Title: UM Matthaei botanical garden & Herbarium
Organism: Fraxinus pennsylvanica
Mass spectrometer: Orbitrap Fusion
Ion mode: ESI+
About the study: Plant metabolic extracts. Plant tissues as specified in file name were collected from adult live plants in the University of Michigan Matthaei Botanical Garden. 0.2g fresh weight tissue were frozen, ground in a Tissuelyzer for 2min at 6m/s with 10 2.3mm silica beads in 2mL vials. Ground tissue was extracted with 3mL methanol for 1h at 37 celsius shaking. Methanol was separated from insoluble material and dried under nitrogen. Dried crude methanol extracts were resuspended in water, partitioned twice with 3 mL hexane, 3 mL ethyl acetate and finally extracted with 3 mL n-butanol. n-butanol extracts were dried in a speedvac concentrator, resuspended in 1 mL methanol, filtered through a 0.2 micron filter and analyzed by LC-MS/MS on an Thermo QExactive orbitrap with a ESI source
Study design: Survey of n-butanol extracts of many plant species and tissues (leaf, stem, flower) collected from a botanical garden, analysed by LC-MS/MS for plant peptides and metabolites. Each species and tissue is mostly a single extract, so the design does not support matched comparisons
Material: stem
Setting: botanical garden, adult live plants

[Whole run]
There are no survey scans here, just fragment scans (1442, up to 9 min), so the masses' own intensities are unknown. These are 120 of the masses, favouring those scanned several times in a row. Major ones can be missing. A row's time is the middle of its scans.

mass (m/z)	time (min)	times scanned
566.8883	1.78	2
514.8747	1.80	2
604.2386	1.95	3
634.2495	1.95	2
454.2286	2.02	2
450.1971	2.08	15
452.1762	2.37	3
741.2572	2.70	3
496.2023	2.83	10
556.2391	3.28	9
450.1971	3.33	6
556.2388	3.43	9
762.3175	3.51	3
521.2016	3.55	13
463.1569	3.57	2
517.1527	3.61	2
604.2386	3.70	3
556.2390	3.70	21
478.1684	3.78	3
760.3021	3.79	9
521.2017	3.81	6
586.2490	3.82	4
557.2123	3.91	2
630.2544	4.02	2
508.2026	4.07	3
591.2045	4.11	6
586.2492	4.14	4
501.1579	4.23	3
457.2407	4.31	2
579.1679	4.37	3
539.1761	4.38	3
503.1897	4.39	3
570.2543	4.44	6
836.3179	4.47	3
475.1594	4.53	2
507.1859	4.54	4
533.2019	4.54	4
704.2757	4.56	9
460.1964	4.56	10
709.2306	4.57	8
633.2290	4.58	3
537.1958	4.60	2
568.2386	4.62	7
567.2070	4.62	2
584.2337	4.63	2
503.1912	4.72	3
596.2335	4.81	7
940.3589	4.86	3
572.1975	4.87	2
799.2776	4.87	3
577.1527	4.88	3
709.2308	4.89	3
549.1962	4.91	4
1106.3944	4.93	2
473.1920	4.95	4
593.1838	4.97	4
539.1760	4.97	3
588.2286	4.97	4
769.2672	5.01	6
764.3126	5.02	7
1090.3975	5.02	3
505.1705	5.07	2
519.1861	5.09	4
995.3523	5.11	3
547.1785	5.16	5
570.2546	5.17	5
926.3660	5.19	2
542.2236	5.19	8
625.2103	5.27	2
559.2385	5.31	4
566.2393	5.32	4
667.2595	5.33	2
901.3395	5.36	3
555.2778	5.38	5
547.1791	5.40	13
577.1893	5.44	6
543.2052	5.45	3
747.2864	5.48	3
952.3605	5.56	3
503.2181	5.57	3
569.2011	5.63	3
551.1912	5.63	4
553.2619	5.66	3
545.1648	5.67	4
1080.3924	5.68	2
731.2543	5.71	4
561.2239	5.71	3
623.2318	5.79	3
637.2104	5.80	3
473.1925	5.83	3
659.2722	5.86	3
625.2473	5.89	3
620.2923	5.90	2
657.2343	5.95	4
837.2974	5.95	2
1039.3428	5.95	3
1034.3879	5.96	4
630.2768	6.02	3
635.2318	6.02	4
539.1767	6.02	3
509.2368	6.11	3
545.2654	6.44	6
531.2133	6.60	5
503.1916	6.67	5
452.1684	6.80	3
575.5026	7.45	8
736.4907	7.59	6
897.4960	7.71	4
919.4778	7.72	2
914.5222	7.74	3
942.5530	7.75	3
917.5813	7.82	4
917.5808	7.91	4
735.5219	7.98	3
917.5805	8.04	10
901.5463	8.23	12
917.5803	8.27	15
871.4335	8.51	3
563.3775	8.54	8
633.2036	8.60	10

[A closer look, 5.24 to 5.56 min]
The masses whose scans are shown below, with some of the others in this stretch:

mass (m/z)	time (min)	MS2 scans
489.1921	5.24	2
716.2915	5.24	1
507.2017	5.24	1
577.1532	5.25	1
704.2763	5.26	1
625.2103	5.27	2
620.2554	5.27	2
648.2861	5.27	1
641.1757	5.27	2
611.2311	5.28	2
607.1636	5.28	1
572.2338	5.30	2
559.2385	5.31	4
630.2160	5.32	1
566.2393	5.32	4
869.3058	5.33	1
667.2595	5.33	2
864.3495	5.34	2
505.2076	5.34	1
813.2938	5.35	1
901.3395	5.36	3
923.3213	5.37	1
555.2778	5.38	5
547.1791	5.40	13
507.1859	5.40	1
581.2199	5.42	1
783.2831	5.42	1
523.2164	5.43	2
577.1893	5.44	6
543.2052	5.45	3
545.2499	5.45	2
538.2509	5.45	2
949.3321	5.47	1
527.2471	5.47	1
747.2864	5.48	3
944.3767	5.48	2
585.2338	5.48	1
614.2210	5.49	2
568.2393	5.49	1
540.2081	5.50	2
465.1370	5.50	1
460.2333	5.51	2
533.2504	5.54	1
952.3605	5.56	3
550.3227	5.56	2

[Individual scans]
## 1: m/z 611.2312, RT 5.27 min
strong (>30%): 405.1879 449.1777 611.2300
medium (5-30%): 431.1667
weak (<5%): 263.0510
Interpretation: Ion formula probably C27H40NaO14+.
Assigned peaks: 405.1879 C20H30NaO7+; 431.1667 C21H28NaO8+; 449.1777 C21H30NaO9+; 611.2300 C27H40NaO14+ precursor

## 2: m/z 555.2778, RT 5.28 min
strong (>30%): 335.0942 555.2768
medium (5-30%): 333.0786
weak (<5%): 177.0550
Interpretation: Ion formula C26H44NaO11+; adduct and structure open.
Assigned peaks: 333.0786 C11H18NaO10+; 335.0942 C11H20NaO10+; 555.2768 C26H44NaO11+ precursor

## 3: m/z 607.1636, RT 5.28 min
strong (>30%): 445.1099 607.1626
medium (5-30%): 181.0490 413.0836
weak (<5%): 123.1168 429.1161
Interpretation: Ion C26H32NaO15+, likely [M+Na]+ of C26H32O15; structure open.
Assigned peaks: 181.0490 C9H9O4+; 413.0836 C19H18NaO9+; 445.1099 C20H22NaO10+; 607.1626 C26H32NaO15+ precursor
Candidates for C26H32O15 [M+Na]+, with the chance of each: COC(=O)C1=COC(OC2OC(CO)C(O)C(O)C2O)C2C(CO)C(O)C(OC(=O)C=Cc3ccc(O)c(O)c3)C12 6%; COC(=O)C1=COC(OC2OC(OC)C(O)C(O)C2O)C2C(CO)C(O)C(OC(=O)C=Cc3ccc(O)c(O)c3)C12 5%; something else 89%

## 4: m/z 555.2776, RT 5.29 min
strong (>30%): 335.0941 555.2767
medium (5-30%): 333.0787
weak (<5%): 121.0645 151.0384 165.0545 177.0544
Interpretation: Ion C26H44NaO11+, likely [M+Na]+ of C26H44O11; structure open. Likely class: Prenol lipids.
Assigned peaks: 165.0545 C9H9O3+; 333.0787 C11H18NaO10+; 335.0941 C11H20NaO10+; 555.2767 C26H44NaO11+ precursor

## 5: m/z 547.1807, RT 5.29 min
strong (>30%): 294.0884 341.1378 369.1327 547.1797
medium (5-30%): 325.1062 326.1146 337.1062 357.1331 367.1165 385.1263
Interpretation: Ion formula probably C27H31O12+.
Assigned peaks: 294.0884 C18H14O4+•; 325.1062 C19H17O5+; 326.1146 C19H18O5+•; 337.1062 C20H17O5+; 341.1378 C20H21O5+; 357.1331 C20H21O6+; 367.1165 C21H19O6+; 369.1327 C21H21O6+; 547.1797 C27H31O12+ precursor

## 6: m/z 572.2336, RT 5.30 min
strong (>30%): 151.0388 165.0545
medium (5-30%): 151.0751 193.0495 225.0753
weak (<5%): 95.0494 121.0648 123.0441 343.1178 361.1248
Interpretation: Ion C26H38NO13+, likely [M+NH4]+ of C26H34O13; structure open. Likely class: Prenol lipids.
Assigned peaks: 151.0388 C8H7O3+; 151.0751 C9H11O2+; 165.0545 C9H9O3+; 193.0495 C10H9O4+; 225.0753 C11H13O5+
Candidates for C26H34O13 [M+NH4]+, with the chance of each: CC=C1C(OC2OC(CO)C(O)C(O)C2O)OC=C(C(=O)OC)C1CC(=O)OCCc1ccc(O)c(OC)c1 11%; CC=C1C(OC2OC(CO)C(O)C(O)C2O)OC=C(C(=O)OC)C1CC(=O)OCCCc1ccc(O)c(O)c1 (in silico) 8%; 4''-Methyloleuropein, CC=C1C(OC2OC(CO)C(O)C(O)C2O)OC=C(C(=O)OC)C1CC(=O)OCCc1ccc(OC)c(O)c1 4%; CC=C1C(OC2OC(CO)C(O)C(O)C2O)OC=C(C(=O)OCCCc2ccc(O)c(O)c2)C1CC(=O)OC (in silico) 3%; something else 74%

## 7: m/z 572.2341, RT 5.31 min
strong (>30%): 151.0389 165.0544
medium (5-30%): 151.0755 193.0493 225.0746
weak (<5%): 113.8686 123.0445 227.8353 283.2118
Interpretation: Ion C26H38NO13+, likely [M+NH4]+ of C26H34O13; structure open. Likely class: Prenol lipids.
Assigned peaks: 151.0389 C8H7O3+; 151.0755 C9H11O2+; 165.0544 C9H9O3+; 193.0493 C10H9O4+; 225.0746 C11H13O5+
Candidates for C26H34O13 [M+NH4]+, with the chance of each: CC=C1C(OC2OC(CO)C(O)C(O)C2O)OC=C(C(=O)OC)C1CC(=O)OCCc1ccc(O)c(OC)c1 11%; CC=C1C(OC2OC(CO)C(O)C(O)C2O)OC=C(C(=O)OC)C1CC(=O)OCCCc1ccc(O)c(O)c1 (in silico) 8%; 4''-Methyloleuropein, CC=C1C(OC2OC(CO)C(O)C(O)C2O)OC=C(C(=O)OC)C1CC(=O)OCCc1ccc(OC)c(O)c1 4%; CC=C1C(OC2OC(CO)C(O)C(O)C2O)OC=C(C(=O)OCCCc2ccc(O)c(O)c2)C1CC(=O)OC (in silico) 3%; something else 74%

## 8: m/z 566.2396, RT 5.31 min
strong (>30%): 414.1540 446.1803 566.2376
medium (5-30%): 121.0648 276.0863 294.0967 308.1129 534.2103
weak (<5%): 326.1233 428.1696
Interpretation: Fragments with one fitting formula: 121.0648 C8H9O+. Candidate ion formulas, none certain: C31H36NO9+ 0.24.

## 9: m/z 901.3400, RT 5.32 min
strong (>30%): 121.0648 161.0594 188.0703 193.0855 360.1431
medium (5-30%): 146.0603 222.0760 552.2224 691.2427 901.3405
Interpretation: Fragments with one fitting formula: 121.0648 C8H9O+.

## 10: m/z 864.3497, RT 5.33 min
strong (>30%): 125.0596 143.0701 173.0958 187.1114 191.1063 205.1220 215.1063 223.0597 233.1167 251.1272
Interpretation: Ion formula probably C38H58NO21+. Another ion of the same compound would help confirm this.
Assigned peaks: 125.0596 C7H9O2+; 143.0701 C7H11O3+; 173.0958 C12H13O+; 187.1114 C13H15O+; 191.1063 C12H15O2+; 205.1220 C13H17O2+; 215.1063 C14H15O2+; 223.0597 C11H11O5+; 233.1167 C14H17O3+; 251.1272 C14H19O4+

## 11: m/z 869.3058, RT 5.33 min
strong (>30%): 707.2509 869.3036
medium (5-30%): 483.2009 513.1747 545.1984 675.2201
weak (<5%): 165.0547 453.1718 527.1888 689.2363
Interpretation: Ion formula probably C38H54NaO21+.
Assigned peaks: 165.0547 C9H9O3+; 453.1718 C20H30NaO10+; 483.2009 C27H31O8+; 513.1747 C27H29O10+; 545.1984 C26H34NaO11+; 707.2509 C32H44NaO16+; 869.3036 C38H54NaO21+ precursor

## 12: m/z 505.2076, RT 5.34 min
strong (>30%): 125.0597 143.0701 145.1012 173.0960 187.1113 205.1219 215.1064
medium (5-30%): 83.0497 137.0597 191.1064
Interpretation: Ion formula probably C26H33O10+.
Assigned peaks: 83.0497 C5H7O+; 125.0597 C7H9O2+; 137.0597 C8H9O2+; 143.0701 C7H11O3+; 145.1012 C11H13+; 173.0960 C12H13O+; 187.1113 C13H15O+; 191.1064 C12H15O2+; 205.1219 C13H17O2+; 215.1064 C14H15O2+

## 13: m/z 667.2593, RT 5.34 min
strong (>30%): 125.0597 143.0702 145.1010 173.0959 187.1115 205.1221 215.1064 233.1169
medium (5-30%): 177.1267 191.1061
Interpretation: Ion formula probably C32H43O15+.
Assigned peaks: 125.0597 C7H9O2+; 143.0702 C7H11O3+; 145.1010 C11H13+; 173.0959 C12H13O+; 177.1267 C12H17O+; 187.1115 C13H15O+; 191.1061 C12H15O2+; 205.1221 C13H17O2+; 215.1064 C14H15O2+; 233.1169 C14H17O3+

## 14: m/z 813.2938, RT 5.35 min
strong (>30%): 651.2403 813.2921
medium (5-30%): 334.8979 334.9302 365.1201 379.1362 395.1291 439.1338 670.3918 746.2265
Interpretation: Ion C39H50NaO17+, likely [M+Na]+ of C39H50O17; structure open. Likely class: Lignan glycosides. Another ion of the same compound would help confirm this.
Assigned peaks: 365.1201 C16H22NaO8+; 379.1362 C17H24NaO8+; 439.1338 C31H19O3+; 651.2403 C33H40NaO12+; 813.2921 C39H50NaO17+ precursor

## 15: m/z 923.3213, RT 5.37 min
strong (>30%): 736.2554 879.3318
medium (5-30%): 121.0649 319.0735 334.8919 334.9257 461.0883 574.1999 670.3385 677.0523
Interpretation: Neutral losses: CO2 to 879.3318. Fragments with one fitting formula: 121.0649 C8H9O+.

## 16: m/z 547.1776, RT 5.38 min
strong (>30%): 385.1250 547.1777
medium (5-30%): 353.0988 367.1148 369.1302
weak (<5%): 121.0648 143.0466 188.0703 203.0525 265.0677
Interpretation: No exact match. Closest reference: a known compound, COC(=O)C1=COC(OC2OC(CO)C(O)C(O)C2O)C(=CCOC(=O)C=Cc2ccccc2)C1CC(=O)OCCc1ccc(O)cc1 ([M+Na]+ 693.2154), shifted by -146.0368 (-C9H6O2). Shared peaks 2, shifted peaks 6. Likely C25H32O12, observed as [M+Na]+. Treat the relationship as a lead only.
Assigned peaks: 121.0648 C8H9O+; 143.0466 C8H8NaO+; 265.0677 C11H14NaO6+; 353.0988 C18H18NaO6+; 367.1148 C19H20NaO6+; 369.1302 C19H22NaO6+; 385.1250 C19H22NaO7+; 547.1777 C25H32NaO12+ precursor

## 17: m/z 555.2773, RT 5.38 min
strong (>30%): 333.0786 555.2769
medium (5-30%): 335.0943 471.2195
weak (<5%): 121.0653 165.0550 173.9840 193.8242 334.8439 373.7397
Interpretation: Ion C26H44NaO11+, likely [M+Na]+ of C26H44O11; structure open. Likely class: Prenol lipids.
Assigned peaks: 121.0653 C8H9O+; 333.0786 C11H18NaO10+; 335.0943 C11H20NaO10+; 471.2195 C21H36NaO10+; 555.2769 C26H44NaO11+ precursor

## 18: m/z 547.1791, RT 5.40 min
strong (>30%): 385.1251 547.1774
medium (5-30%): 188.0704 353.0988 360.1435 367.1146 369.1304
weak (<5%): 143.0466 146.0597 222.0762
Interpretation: Ion C25H32NaO12+, likely [M+Na]+ of C25H32O12; structure open. Likely class: Prenol lipids.
Assigned peaks: 353.0988 C18H18NaO6+; 367.1146 C19H20NaO6+; 369.1304 C19H22NaO6+; 385.1251 C19H22NaO7+; 547.1774 C25H32NaO12+ precursor
Candidates for C25H32O12 [M+Na]+, with the chance of each: Ligstroside, CC=C1C(OC2OC(CO)C(O)C(O)C2O)OC=C(C(=O)OC)C1CC(=O)OCCc1ccc(O)cc1 50%; CC=C1C(OC2OC(CO)C(O)C(O)C2O)OC=C(C(=O)OC)C1CC(=O)Oc1ccccc1CCO 4%; something else 46%

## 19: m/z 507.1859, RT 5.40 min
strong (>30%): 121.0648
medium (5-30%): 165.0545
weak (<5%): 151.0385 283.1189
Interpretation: Ion formula C25H31O11+; adduct and structure open.
Assigned peaks: 121.0648 C8H9O+; 165.0545 C9H9O3+

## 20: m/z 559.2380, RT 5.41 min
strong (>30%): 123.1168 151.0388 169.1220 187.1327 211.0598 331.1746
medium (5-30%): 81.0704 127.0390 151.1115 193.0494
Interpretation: Ion C26H39O13+, likely [M+H]+ of C26H38O13; structure open.
Assigned peaks: 81.0704 C6H9+; 123.1168 C9H15+; 127.0390 C6H7O3+; 151.0388 C8H7O3+; 151.1115 C10H15O+; 169.1220 C10H17O2+; 187.1327 C10H19O3+; 193.0494 C10H9O4+; 211.0598 C10H11O5+; 331.1746 C16H27O7+

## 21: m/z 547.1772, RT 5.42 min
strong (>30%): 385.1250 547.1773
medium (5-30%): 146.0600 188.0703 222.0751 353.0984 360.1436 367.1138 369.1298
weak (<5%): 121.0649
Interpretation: Ion C25H32NaO12+, likely [M+Na]+ of C25H32O12; structure open. Likely class: Prenol lipids.
Assigned peaks: 121.0649 C8H9O+; 353.0984 C18H18NaO6+; 367.1138 C19H20NaO6+; 369.1298 C19H22NaO6+; 385.1250 C19H22NaO7+; 547.1773 C25H32NaO12+ precursor
Candidates for C25H32O12 [M+Na]+, with the chance of each: Ligstroside, CC=C1C(OC2OC(CO)C(O)C(O)C2O)OC=C(C(=O)OC)C1CC(=O)OCCc1ccc(O)cc1 50%; CC=C1C(OC2OC(CO)C(O)C(O)C2O)OC=C(C(=O)OC)C1CC(=O)Oc1ccccc1CCO 4%; something else 46%

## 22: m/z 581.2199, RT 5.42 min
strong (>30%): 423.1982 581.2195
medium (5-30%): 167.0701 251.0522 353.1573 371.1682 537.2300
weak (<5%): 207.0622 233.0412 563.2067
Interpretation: Ion C26H38NaO13+, likely [M+Na]+ of C26H38O13; structure open.
Assigned peaks: 167.0701 C9H11O3+; 207.0622 C9H12NaO4+; 233.0412 C10H10NaO5+; 251.0522 C10H12NaO6+; 353.1573 C16H26NaO7+; 371.1682 C16H28NaO8+; 423.1982 C20H32NaO8+; 537.2300 C25H38NaO11+; 581.2195 C26H38NaO13+ precursor
Candidates for C26H38O13 [M+Na]+, with the chance of each: C=CC1C(OC2OC(COC(=O)C(C)=CCCC(C)CCO)C(O)C(O)C2O)OC=C(C(=O)O)C1CC(=O)O 39%; something else 61%

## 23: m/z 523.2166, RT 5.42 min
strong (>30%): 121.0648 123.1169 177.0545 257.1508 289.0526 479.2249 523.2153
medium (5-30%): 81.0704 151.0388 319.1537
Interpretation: Ion C24H36NaO11+, likely [M+Na]+ of C24H36O11; structure open. This scan alone may not settle the call.
Assigned peaks: 81.0704 C6H9+; 121.0648 C8H9O+; 123.1169 C9H15+; 151.0388 C8H7O3+; 177.0545 C10H9O3+; 257.1508 C15H22NaO2+; 289.0526 C9H14NaO9+; 319.1537 C18H23O5+; 479.2249 C23H36NaO9+; 523.2153 C24H36NaO11+ precursor

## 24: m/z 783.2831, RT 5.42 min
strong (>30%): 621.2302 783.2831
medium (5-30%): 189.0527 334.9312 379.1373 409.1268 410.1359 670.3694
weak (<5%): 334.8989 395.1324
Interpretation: Ion C38H48NaO16+, likely [M+Na]+ of C38H48O16; structure open.
Assigned peaks: 189.0527 C9H10NaO3+; 395.1324 C19H23O9+; 410.1359 C23H22O7+•; 621.2302 C32H38NaO11+; 783.2831 C38H48NaO16+ precursor
Candidates for C38H48O16 [M+Na]+, with the chance of each: COc1cc(C2OCC3C(c4cc(OC)c(OC(C)C(O)c5cc(OC)c(OC6OC(CO)C(O)C(O)C6O)c(OC)c5)c(OC)c4)OCC23)ccc1O (in silico) 6%; COc1cc(C2OCC3C(c4cc(OC)c(OC(CO)C(OC)c5ccc(OC6OC(CO)C(O)C(O)C6O)c(OC)c5)c(OC)c4)OCC23)ccc1O (in silico) 6%; COc1cc(C(OC)C(CO)Oc2c(OC)cc(C3Oc4c(OC)cc(C=CCO)cc4C3CO)cc2OC)ccc1OC1OC(CO)C(O)C(O)C1O (in silico) 4%; something else 84%

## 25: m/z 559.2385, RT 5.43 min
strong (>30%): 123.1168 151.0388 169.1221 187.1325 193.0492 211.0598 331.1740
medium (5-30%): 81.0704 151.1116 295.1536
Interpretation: Ion C26H39O13+, likely [M+H]+ of C26H38O13; structure open.
Assigned peaks: 81.0704 C6H9+; 123.1168 C9H15+; 151.0388 C8H7O3+; 151.1116 C10H15O+; 169.1221 C10H17O2+; 187.1325 C10H19O3+; 193.0492 C10H9O4+; 211.0598 C10H11O5+; 295.1536 C16H23O5+; 331.1740 C16H27O7+

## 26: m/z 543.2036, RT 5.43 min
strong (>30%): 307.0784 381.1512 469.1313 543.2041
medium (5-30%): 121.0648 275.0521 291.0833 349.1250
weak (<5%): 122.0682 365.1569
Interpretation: Ion formula probably C23H36NaO13+.
Assigned peaks: 121.0648 C8H9O+; 275.0521 C12H12NaO6+; 291.0833 C13H16NaO6+; 307.0784 C13H16NaO7+; 349.1250 C16H22NaO7+; 365.1569 C17H26NaO7+; 381.1512 C17H26NaO8+; 469.1313 C19H26NaO12+; 543.2041 C23H36NaO13+ precursor

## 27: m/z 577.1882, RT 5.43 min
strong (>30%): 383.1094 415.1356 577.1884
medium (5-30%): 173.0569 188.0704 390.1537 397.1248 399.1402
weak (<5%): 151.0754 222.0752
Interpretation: Ion C26H34NaO13+, likely [M+Na]+ of C26H34O13; structure open. Likely class: Prenol lipids.
Assigned peaks: 173.0569 C9H10NaO2+; 383.1094 C19H20NaO7+; 397.1248 C20H22NaO7+; 399.1402 C20H24NaO7+; 415.1356 C20H24NaO8+; 577.1884 C26H34NaO13+ precursor
Candidates for C26H34O13 [M+Na]+, with the chance of each: CC=C1C(OC2OC(CO)C(O)C(O)C2O)OC=C(C(=O)OC)C1CC(=O)OCCc1ccc(O)c(OC)c1 24%; 4''-Methyloleuropein, CC=C1C(OC2OC(CO)C(O)C(O)C2O)OC=C(C(=O)OC)C1CC(=O)OCCc1ccc(OC)c(O)c1 5%; COC(=O)C1=COC(OC2OC(CO)C(O)C(O)C2O)C(=CCO)C1CC(=O)OCCc1ccc(OC)cc1 (in silico) 5%; something else 66%

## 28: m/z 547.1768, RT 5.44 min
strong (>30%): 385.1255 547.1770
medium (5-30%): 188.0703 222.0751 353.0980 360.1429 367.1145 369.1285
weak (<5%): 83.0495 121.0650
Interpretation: Ion C25H32NaO12+, likely [M+Na]+ of C25H32O12; structure open. Likely class: Prenol lipids.
Assigned peaks: 83.0495 C5H7O+; 121.0650 C8H9O+; 353.0980 C18H18NaO6+; 367.1145 C19H20NaO6+; 385.1255 C19H22NaO7+; 547.1770 C25H32NaO12+ precursor
Candidates for C25H32O12 [M+Na]+, with the chance of each: Ligstroside, CC=C1C(OC2OC(CO)C(O)C(O)C2O)OC=C(C(=O)OC)C1CC(=O)OCCc1ccc(O)cc1 50%; CC=C1C(OC2OC(CO)C(O)C(O)C2O)OC=C(C(=O)OC)C1CC(=O)Oc1ccccc1CCO 4%; something else 46%

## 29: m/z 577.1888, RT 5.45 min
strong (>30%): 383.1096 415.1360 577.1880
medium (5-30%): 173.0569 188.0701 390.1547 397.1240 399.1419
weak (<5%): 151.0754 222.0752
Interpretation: Ion C26H34NaO13+, likely [M+Na]+ of C26H34O13; structure open. Likely class: Prenol lipids.
Assigned peaks: 151.0754 C9H11O2+; 173.0569 C9H10NaO2+; 383.1096 C19H20NaO7+; 397.1240 C20H22NaO7+; 399.1419 C20H24NaO7+; 415.1360 C20H24NaO8+; 577.1880 C26H34NaO13+ precursor
Candidates for C26H34O13 [M+Na]+, with the chance of each: CC=C1C(OC2OC(CO)C(O)C(O)C2O)OC=C(C(=O)OC)C1CC(=O)OCCc1ccc(O)c(OC)c1 24%; 4''-Methyloleuropein, CC=C1C(OC2OC(CO)C(O)C(O)C2O)OC=C(C(=O)OC)C1CC(=O)OCCc1ccc(OC)c(O)c1 5%; COC(=O)C1=COC(OC2OC(CO)C(O)C(O)C2O)C(=CCO)C1CC(=O)OCCc1ccc(OC)cc1 (in silico) 5%; something else 66%

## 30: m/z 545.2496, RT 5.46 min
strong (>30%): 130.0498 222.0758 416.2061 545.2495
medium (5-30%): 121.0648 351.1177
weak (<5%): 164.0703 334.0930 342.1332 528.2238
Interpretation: Ion formula C28H37N2O9+; adduct and structure open.
Assigned peaks: 121.0648 C8H9O+; 130.0498 C5H8NO3+; 222.0758 C11H12NO4+; 351.1177 C16H19N2O7+; 416.2061 C23H30NO6+; 528.2238 C28H34NO9+; 545.2495 C28H37N2O9+ precursor

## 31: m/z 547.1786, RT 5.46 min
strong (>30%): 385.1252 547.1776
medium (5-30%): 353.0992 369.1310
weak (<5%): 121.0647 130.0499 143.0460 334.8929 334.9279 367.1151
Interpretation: Ion C25H32NaO12+, likely [M+Na]+ of C25H32O12; structure open.
Assigned peaks: 121.0647 C8H9O+; 143.0460 C8H8NaO+; 353.0992 C18H18NaO6+; 367.1151 C19H20NaO6+; 369.1310 C19H22NaO6+; 385.1252 C19H22NaO7+; 547.1776 C25H32NaO12+ precursor
Candidates for C25H32O12 [M+Na]+, with the chance of each: Ligstroside, CC=C1C(OC2OC(CO)C(O)C(O)C2O)OC=C(C(=O)OC)C1CC(=O)OCCc1ccc(O)cc1 50%; CC=C1C(OC2OC(CO)C(O)C(O)C2O)OC=C(C(=O)OC)C1CC(=O)Oc1ccccc1CCO 4%; something else 46%

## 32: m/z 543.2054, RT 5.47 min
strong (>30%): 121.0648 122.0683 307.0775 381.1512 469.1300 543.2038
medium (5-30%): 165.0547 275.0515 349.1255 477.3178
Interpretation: Neutral losses: C6H10O5 to 381.1512. Fragments with one fitting formula: 121.0648 C8H9O+.

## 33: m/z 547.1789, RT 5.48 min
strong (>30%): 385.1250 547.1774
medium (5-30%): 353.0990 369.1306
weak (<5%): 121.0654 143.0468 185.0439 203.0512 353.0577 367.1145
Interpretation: Ion C25H32NaO12+, likely [M+Na]+ of C25H32O12; structure open. Likely class: Prenol lipids.
Assigned peaks: 353.0990 C18H18NaO6+; 367.1145 C19H20NaO6+; 369.1306 C19H22NaO6+; 385.1250 C19H22NaO7+; 547.1774 C25H32NaO12+ precursor
Candidates for C25H32O12 [M+Na]+, with the chance of each: Ligstroside, CC=C1C(OC2OC(CO)C(O)C(O)C2O)OC=C(C(=O)OC)C1CC(=O)OCCc1ccc(O)cc1 50%; CC=C1C(OC2OC(CO)C(O)C(O)C2O)OC=C(C(=O)OC)C1CC(=O)Oc1ccccc1CCO 4%; something else 46%

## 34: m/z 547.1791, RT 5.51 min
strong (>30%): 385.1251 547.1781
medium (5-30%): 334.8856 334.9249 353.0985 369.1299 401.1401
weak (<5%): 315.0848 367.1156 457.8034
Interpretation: Ion C25H32NaO12+, likely [M+Na]+ of C25H32O12; structure open. Likely class: Prenol lipids.
Assigned peaks: 353.0985 C18H18NaO6+; 367.1156 C19H20NaO6+; 369.1299 C19H22NaO6+; 385.1251 C19H22NaO7+; 401.1401 C16H26NaO10+; 547.1781 C25H32NaO12+ precursor
Candidates for C25H32O12 [M+Na]+, with the chance of each: Ligstroside, CC=C1C(OC2OC(CO)C(O)C(O)C2O)OC=C(C(=O)OC)C1CC(=O)OCCc1ccc(O)cc1 50%; CC=C1C(OC2OC(CO)C(O)C(O)C2O)OC=C(C(=O)OC)C1CC(=O)Oc1ccccc1CCO 4%; something else 46%

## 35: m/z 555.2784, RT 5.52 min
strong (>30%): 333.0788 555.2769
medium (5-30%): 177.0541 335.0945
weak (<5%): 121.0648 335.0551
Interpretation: Ion C26H44NaO11+, likely [M+Na]+ of C26H44O11; structure open.
Assigned peaks: 121.0648 C8H9O+; 177.0541 C10H9O3+; 333.0788 C11H18NaO10+; 335.0945 C11H20NaO10+; 555.2769 C26H44NaO11+ precursor

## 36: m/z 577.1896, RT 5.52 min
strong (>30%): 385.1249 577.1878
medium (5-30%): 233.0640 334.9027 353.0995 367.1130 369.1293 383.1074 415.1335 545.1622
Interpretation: Ion C26H34NaO13+, likely [M+Na]+ of C26H34O13; structure open. Likely class: Prenol lipids.
Assigned peaks: 353.0995 C18H18NaO6+; 369.1293 C19H22NaO6+; 385.1249 C19H22NaO7+; 545.1622 C25H30NaO12+; 577.1878 C26H34NaO13+ precursor

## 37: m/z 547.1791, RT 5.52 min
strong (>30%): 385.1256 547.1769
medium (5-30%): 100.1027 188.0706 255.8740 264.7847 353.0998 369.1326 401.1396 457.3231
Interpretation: Ion formula probably C25H32NaO12+.
Assigned peaks: 353.0998 C18H18NaO6+; 369.1326 C21H21O6+; 385.1256 C19H22NaO7+; 547.1769 C25H32NaO12+ precursor

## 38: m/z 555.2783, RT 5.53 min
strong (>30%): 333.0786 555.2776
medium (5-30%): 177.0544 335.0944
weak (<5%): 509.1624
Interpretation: Ion C26H44NaO11+, likely [M+Na]+ of C26H44O11; structure open.
Assigned peaks: 177.0544 C10H9O3+; 333.0786 C11H18NaO10+; 335.0944 C11H20NaO10+; 555.2776 C26H44NaO11+ precursor

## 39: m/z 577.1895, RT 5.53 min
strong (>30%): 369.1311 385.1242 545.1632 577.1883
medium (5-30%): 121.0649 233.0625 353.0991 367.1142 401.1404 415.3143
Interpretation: Ion C26H34NaO13+, likely [M+Na]+ of C26H34O13; structure open.
Assigned peaks: 121.0649 C8H9O+; 233.0625 C7H14NaO7+; 353.0991 C18H18NaO6+; 367.1142 C19H20NaO6+; 369.1311 C19H22NaO6+; 385.1242 C19H22NaO7+; 401.1404 C16H26NaO10+; 545.1632 C25H30NaO12+; 577.1883 C26H34NaO13+ precursor

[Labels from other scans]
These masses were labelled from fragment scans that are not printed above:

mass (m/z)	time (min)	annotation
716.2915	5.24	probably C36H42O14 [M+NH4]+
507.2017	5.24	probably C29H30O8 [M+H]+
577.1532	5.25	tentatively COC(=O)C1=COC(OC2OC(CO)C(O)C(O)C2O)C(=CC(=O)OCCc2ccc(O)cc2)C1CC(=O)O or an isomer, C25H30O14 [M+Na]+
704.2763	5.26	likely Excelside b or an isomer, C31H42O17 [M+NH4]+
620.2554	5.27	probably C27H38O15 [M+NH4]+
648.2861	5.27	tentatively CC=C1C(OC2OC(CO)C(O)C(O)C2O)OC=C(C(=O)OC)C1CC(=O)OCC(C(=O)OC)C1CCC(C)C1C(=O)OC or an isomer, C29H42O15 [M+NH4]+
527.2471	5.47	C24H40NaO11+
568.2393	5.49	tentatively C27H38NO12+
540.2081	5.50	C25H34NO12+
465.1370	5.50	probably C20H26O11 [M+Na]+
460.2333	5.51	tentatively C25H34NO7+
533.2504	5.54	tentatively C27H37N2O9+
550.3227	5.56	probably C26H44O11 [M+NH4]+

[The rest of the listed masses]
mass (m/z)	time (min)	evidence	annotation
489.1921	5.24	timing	probably [M+H-H2O]+ of the molecule that gives 507.2017 (C29H30O8)
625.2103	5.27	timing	probably [M+Na]+ of the molecule that gives 620.2554 (C27H38O15)
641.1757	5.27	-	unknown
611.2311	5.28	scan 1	tentatively C27H40NaO14+
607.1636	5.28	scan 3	probably C26H32O15 [M+Na]+
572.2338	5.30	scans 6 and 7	probably C26H34O13 [M+NH4]+
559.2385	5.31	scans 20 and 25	probably C26H38O13 [M+H]+
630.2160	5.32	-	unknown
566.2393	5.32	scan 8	unknown
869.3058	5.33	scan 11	tentatively C38H54NaO21+
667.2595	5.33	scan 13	tentatively C32H43O15+
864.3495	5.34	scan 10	tentatively C38H58NO21+
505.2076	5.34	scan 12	tentatively C26H33O10+
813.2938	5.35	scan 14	probably C39H50O17 [M+Na]+
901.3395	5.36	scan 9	unknown
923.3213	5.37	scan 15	unknown
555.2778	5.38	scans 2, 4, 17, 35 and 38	probably C26H44O11 [M+Na]+
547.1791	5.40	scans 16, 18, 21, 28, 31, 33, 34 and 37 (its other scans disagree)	probably C25H32O12 [M+Na]+
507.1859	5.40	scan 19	C25H31O11+
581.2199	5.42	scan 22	probably C26H38O13 [M+Na]+
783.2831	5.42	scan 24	probably C38H48O16 [M+Na]+
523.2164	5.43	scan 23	probably C24H36O11 [M+Na]+
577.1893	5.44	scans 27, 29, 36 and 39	probably C26H34O13 [M+Na]+
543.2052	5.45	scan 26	tentatively C23H36NaO13+
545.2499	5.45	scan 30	C28H37N2O9+
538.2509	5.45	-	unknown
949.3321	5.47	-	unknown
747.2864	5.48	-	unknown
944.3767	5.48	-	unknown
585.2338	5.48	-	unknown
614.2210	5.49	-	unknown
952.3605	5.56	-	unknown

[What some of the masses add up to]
- At 5.24 min, 2 masses probably come from one molecule, C29H30O8: 507.2017 [M+H]+ and 489.1921 [M+H-H2O]+.
- At 5.27 min, 2 masses probably come from one molecule, C27H38O15: 620.2554 [M+NH4]+ and 625.2103 [M+Na]+.